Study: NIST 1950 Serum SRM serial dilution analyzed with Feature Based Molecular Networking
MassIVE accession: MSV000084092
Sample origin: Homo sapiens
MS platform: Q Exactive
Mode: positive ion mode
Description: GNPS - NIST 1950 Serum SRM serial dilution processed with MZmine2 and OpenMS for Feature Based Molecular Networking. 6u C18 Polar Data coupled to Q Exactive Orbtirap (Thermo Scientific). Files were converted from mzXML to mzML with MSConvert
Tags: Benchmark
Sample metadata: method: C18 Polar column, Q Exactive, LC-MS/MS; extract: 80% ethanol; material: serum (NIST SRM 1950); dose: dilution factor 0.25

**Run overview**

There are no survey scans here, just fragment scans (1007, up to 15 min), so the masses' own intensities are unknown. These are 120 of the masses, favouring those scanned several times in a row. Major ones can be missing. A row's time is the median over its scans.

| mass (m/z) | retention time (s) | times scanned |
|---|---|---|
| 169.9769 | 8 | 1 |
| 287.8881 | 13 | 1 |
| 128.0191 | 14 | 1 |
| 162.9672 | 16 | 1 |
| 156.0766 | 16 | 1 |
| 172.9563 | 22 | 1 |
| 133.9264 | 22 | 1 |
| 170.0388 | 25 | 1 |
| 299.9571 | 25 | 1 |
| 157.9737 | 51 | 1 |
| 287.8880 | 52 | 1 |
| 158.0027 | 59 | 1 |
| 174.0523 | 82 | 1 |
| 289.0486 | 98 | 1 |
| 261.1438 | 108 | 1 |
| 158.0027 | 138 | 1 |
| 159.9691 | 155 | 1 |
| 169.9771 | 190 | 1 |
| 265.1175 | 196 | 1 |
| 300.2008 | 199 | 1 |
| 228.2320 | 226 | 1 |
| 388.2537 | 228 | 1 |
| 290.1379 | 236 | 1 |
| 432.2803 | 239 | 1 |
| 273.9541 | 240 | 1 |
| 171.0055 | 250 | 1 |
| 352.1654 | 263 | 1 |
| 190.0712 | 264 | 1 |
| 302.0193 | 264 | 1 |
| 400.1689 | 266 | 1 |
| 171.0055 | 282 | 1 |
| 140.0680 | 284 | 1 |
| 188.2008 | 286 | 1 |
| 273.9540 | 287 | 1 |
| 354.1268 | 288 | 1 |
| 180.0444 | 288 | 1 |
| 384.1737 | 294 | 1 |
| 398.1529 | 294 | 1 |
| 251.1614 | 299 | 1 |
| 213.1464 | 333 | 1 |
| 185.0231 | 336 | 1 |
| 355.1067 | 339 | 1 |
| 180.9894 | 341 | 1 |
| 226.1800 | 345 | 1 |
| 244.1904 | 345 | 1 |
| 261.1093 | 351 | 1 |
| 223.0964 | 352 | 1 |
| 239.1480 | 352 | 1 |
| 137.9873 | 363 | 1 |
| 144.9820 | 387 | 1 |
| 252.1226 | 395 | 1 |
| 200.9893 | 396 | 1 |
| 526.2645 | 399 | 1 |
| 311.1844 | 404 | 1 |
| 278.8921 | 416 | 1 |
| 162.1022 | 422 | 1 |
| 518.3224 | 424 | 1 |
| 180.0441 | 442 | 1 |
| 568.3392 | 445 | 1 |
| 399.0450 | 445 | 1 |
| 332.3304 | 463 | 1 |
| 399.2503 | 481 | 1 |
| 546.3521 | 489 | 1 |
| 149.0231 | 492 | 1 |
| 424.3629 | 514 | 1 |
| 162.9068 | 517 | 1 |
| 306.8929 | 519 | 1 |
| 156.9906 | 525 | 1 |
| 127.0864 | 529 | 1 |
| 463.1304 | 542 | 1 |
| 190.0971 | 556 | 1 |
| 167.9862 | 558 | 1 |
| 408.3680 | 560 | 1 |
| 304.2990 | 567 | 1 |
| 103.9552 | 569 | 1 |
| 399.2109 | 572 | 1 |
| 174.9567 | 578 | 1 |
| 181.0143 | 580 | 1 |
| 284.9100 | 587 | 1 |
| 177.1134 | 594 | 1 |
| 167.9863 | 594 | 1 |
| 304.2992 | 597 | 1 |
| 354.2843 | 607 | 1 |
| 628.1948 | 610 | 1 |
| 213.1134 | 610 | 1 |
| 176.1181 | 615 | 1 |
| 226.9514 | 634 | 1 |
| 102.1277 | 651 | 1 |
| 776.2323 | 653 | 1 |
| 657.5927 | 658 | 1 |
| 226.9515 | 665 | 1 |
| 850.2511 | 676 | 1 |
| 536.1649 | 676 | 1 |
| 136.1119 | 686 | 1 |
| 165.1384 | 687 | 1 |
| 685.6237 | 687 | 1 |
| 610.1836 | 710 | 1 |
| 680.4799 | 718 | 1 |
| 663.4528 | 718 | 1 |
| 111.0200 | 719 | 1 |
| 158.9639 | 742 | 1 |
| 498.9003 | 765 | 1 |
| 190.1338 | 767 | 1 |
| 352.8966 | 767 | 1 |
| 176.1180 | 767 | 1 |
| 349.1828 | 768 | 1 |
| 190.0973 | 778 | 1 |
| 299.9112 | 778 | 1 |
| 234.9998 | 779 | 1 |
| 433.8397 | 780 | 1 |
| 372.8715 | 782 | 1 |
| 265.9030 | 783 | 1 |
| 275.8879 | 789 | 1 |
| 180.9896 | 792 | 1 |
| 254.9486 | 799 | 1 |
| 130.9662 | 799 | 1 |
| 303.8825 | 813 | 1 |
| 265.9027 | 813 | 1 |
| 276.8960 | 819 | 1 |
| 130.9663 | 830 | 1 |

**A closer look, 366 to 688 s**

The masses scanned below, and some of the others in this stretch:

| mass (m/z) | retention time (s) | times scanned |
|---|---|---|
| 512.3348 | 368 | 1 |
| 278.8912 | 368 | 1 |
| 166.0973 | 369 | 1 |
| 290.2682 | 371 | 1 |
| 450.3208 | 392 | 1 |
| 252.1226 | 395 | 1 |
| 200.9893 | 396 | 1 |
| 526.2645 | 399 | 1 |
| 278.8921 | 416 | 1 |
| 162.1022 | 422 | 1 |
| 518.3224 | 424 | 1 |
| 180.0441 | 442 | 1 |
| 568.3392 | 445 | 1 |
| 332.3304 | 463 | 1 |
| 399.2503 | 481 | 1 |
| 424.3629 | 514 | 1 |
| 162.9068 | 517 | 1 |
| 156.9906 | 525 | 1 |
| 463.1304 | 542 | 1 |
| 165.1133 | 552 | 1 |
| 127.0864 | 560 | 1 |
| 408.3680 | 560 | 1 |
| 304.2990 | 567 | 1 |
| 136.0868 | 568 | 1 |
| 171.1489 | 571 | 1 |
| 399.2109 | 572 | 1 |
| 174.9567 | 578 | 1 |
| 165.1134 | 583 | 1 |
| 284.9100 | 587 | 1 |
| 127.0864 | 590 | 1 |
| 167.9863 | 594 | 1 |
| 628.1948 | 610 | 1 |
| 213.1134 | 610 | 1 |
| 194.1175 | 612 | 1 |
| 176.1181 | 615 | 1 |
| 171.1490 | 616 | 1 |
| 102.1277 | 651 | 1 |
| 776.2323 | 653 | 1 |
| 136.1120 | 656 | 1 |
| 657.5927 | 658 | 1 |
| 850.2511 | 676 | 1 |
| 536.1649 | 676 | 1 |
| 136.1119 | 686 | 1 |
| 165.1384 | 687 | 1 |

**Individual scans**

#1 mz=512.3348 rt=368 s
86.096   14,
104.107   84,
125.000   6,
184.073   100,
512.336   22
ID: A weak lead: LPC 16:0;O, C24H50NO8P, [M+H]+.
Annotated peaks: 512.336 C24H51NO8P+ precursor; 184.073 C5H15NO4P+; 125.000 C2H6O4P+; 104.107 C5H14NO+; 86.096 C5H12N+

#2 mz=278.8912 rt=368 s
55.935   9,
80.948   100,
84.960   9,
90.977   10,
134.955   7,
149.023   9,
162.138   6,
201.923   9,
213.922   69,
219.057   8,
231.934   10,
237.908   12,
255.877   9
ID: Reads as inorganic or metal-containing ion.

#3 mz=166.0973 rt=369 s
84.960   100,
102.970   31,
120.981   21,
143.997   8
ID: Best ion formula, uncertain: C8H12N3O+. This spectrum alone may not be enough to confirm it. Much of the strong signal is not assigned to this ion.

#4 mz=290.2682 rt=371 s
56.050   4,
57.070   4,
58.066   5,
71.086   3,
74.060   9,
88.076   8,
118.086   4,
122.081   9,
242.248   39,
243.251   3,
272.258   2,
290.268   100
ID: The ion is C16H36NO3+. Likely class: Organonitrogen compounds.
Annotated peaks: 290.268 C16H36NO3+ precursor; 272.258 C16H34NO2+ (loss of H2O); 242.248 C15H32NO+ (loss of CH4O2); 122.081 C4H12NO3+ (loss of C12H24); 118.086 C5H12NO2+ (loss of C11H24O); 88.076 C4H10NO+; 74.060 C3H8NO+; 71.086 C5H11+; 58.066 C3H8N+; 57.070 C4H9+; 56.050 C3H6N+

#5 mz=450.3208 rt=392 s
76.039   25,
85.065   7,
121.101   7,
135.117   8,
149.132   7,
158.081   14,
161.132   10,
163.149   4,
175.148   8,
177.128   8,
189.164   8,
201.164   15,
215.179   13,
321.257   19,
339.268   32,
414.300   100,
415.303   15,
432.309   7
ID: Glycoursodeoxycholic acid, C26H43NO5, [M+H]+, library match (level 2). SMILES CC(CCC(=O)NCC(=O)O)C1CCC2C3C(O)CC4CC(O)CCC4(C)C3CCC12C The spectrum does not separate it from glycodeoxycholic acid (CC(CCC(=O)NCC(=O)O)C1CCC2C3CCC4CC(O)CCC4(C)C3CC(O)C12C).
Annotated peaks: 432.309 C26H42NO4+ (loss of H2O); 414.300 C26H40NO3+ (loss of 2 H2O); 339.268 C24H35O+; 321.257 C24H33+; 215.179 C16H23+; 201.164 C15H21+; 189.164 C14H21+; 177.128 C12H17O+; 175.148 C13H19+; 163.149 C12H19+; 161.132 C12H17+; 158.081 C7H12NO3+; 149.132 C11H17+; 135.117 C10H15+; 121.101 C9H13+; 85.065 C5H9O+; 76.039 C2H6NO2+

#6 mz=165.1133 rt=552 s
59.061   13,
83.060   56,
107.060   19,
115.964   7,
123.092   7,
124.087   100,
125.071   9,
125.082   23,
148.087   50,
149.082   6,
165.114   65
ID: The ion is C8H13N4+.
Annotated peaks: 165.114 C8H13N4+ precursor; 149.082 C7H9N4+ (loss of CH4); 148.087 C8H10N3+ (loss of NH3); 125.082 C5H9N4+ (loss of C3H4); 124.087 C6H10N3+ (loss of C2H3N); 123.092 C7H11N2+ (loss of CH2N2); 107.060 C6H7N2+ (loss of C2H6N2); 83.060 C4H7N2+ (loss of C4H6N2); 59.061 C2H7N2+ (loss of C6H6N2)

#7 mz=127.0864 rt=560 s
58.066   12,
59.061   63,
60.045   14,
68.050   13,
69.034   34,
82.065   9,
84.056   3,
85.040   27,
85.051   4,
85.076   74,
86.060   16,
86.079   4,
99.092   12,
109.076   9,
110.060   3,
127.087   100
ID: The ion is C6H11N2O+.
Annotated peaks: 127.087 C6H11N2O+ precursor; 110.060 C6H8NO+ (loss of NH3); 109.076 C6H9N2+ (loss of H2O); 99.092 C5H11N2+ (loss of CO); 86.060 C4H8NO+ (loss of C2H3N); 85.076 C4H9N2+ (loss of C2H2O); 85.040 C3H5N2O+ (loss of C3H6); 82.065 C5H8N+ (loss of CH3NO); 69.034 C4H5O+ (loss of C2H6N2); 68.050 C4H6N+ (loss of C2H5NO); 60.045 C2H6NO+ (loss of C4H5N); 59.061 C2H7N2+ (loss of C4H4O); 58.066 C3H8N+ (loss of C3H3NO)

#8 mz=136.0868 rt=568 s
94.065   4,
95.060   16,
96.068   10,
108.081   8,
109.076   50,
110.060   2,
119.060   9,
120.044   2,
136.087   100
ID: The ion is C7H10N3+.
Annotated peaks: 136.087 C7H10N3+ precursor; 119.060 C7H7N2+ (loss of NH3); 109.076 C6H9N2+ (loss of HCN); 95.060 C5H7N2+ (loss of C2H3N); 94.065 C6H8N+ (loss of CH2N2)

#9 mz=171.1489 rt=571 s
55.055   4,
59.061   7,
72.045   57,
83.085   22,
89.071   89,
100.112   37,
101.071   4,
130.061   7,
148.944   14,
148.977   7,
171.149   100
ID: Likely formula C9H18N2O ([M+H]+, ion C9H19N2O+).
Annotated peaks: 171.149 C9H19N2O+ precursor; 101.071 C4H9N2O+ (loss of C5H10); 100.112 C6H14N+ (loss of C3H5NO); 89.071 C3H9N2O+ (loss of C6H10); 83.085 C6H11+ (loss of C3H8N2O); 72.045 C3H6NO+ (loss of C6H13N); 59.061 C2H7N2+ (loss of C7H12O); 55.055 C4H7+ (loss of C5H12N2O)

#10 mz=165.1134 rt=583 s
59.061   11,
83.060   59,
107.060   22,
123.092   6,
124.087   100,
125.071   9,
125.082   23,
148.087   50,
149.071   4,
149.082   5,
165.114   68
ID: The ion is C8H13N4+.
Annotated peaks: 165.114 C8H13N4+ precursor; 149.082 C7H9N4+ (loss of CH4); 148.087 C8H10N3+ (loss of NH3); 125.082 C5H9N4+ (loss of C3H4); 124.087 C6H10N3+ (loss of C2H3N); 123.092 C7H11N2+ (loss of CH2N2); 107.060 C6H7N2+ (loss of C2H6N2); 83.060 C4H7N2+ (loss of C4H6N2); 59.061 C2H7N2+ (loss of C6H6N2)

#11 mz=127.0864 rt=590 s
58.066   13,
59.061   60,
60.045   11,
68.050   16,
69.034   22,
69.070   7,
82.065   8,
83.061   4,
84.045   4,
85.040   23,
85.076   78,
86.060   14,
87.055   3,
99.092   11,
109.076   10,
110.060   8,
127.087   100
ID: The ion is C6H11N2O+.
Annotated peaks: 127.087 C6H11N2O+ precursor; 110.060 C6H8NO+ (loss of NH3); 109.076 C6H9N2+ (loss of H2O); 99.092 C5H11N2+ (loss of CO); 87.055 C3H7N2O+ (loss of C3H4); 86.060 C4H8NO+ (loss of C2H3N); 85.076 C4H9N2+ (loss of C2H2O); 85.040 C3H5N2O+ (loss of C3H6); 84.045 C4H6NO+ (loss of C2H5N); 83.061 C4H7N2+ (loss of C2H4O); 82.065 C5H8N+ (loss of CH3NO); 69.070 C5H9+ (loss of CH2N2O); 69.034 C4H5O+ (loss of C2H6N2); 68.050 C4H6N+ (loss of C2H5NO); 60.045 C2H6NO+ (loss of C4H5N); 59.061 C2H7N2+ (loss of C4H4O); 58.066 C3H8N+ (loss of C3H3NO)

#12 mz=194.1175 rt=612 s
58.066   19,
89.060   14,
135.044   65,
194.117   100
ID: The ion is C11H16NO2+.
Possible structures for C11H16NO2 [M]+ (probability): (4-carboxyphenyl)methyl-trimethylazanium, C[N+](C)(C)Cc1ccc(C(=O)O)cc1 0.24; other 0.76
Annotated peaks: 194.117 C11H16NO2+ precursor; 135.044 C8H7O2+ (loss of C3H9N); 58.066 C3H8N+ (loss of C8H8O2)

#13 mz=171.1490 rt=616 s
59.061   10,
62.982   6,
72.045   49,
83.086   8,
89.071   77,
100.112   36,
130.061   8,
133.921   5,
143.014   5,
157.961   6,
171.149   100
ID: Likely formula C9H18N2O ([M+H]+, ion C9H19N2O+).
Annotated peaks: 171.149 C9H19N2O+ precursor; 100.112 C6H14N+ (loss of C3H5NO); 89.071 C3H9N2O+ (loss of C6H10); 83.086 C6H11+ (loss of C3H8N2O); 72.045 C3H6NO+ (loss of C6H13N); 59.061 C2H7N2+ (loss of C7H12O)

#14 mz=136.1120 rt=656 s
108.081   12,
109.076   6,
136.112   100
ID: The ion is C9H14N+.
Annotated peaks: 136.112 C9H14N+ precursor; 108.081 C7H10N+ (loss of C2H4)

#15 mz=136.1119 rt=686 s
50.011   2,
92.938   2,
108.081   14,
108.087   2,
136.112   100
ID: The ion is C9H14N+.
Annotated peaks: 136.112 C9H14N+ precursor; 108.081 C7H10N+ (loss of C2H4)

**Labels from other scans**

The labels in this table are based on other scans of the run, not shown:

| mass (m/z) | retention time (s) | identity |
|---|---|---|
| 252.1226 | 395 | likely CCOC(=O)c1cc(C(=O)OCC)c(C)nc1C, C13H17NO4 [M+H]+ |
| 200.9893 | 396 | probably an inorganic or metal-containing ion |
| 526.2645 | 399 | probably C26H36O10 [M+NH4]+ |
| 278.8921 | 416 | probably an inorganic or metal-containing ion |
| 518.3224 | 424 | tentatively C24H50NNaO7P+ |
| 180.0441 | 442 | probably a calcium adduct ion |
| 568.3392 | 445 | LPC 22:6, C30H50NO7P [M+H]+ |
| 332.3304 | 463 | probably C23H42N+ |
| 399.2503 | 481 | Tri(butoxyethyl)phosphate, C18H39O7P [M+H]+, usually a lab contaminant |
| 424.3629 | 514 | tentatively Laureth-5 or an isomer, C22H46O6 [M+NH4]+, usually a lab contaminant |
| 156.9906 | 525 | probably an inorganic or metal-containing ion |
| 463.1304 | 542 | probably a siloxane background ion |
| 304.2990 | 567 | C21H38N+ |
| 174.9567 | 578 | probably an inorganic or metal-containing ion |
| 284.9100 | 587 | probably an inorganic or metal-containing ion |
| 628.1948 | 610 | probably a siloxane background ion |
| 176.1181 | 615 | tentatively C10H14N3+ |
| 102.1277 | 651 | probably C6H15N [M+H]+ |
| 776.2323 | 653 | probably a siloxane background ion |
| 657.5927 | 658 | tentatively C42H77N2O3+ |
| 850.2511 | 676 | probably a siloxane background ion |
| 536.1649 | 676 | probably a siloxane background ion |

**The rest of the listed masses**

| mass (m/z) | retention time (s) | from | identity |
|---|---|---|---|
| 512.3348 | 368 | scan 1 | tentatively LPC 16:0;O, C24H50NO8P [M+H]+ |
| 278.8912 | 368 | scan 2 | probably an inorganic or metal-containing ion |
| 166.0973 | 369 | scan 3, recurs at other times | tentatively C8H12N3O+ (the spectrum may be mixed) (perhaps background, or a peak's tail) |
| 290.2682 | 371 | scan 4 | C16H36NO3+ |
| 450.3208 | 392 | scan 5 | putatively Glycoursodeoxycholic acid or an isomer, C26H43NO5 [M+H]+ |
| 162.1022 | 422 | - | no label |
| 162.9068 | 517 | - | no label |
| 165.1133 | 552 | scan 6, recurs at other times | C8H13N4+ (perhaps background, or a peak's tail) |
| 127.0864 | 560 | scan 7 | C6H11N2O+ |
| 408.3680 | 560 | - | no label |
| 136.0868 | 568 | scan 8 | C7H10N3+ |
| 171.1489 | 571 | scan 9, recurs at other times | probably C9H18N2O [M+H]+ (perhaps background, or a peak's tail) |
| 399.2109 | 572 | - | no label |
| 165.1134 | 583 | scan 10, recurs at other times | C8H13N4+ (perhaps background, or a peak's tail) |
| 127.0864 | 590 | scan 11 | C6H11N2O+ |
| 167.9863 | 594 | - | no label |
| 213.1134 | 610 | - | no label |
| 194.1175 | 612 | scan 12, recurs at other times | C11H16NO2+ (perhaps background, or a peak's tail) |
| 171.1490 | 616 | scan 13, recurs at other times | probably C9H18N2O [M+H]+ (perhaps background, or a peak's tail) |
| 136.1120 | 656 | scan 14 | C9H14N+ |
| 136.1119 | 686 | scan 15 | C9H14N+ |
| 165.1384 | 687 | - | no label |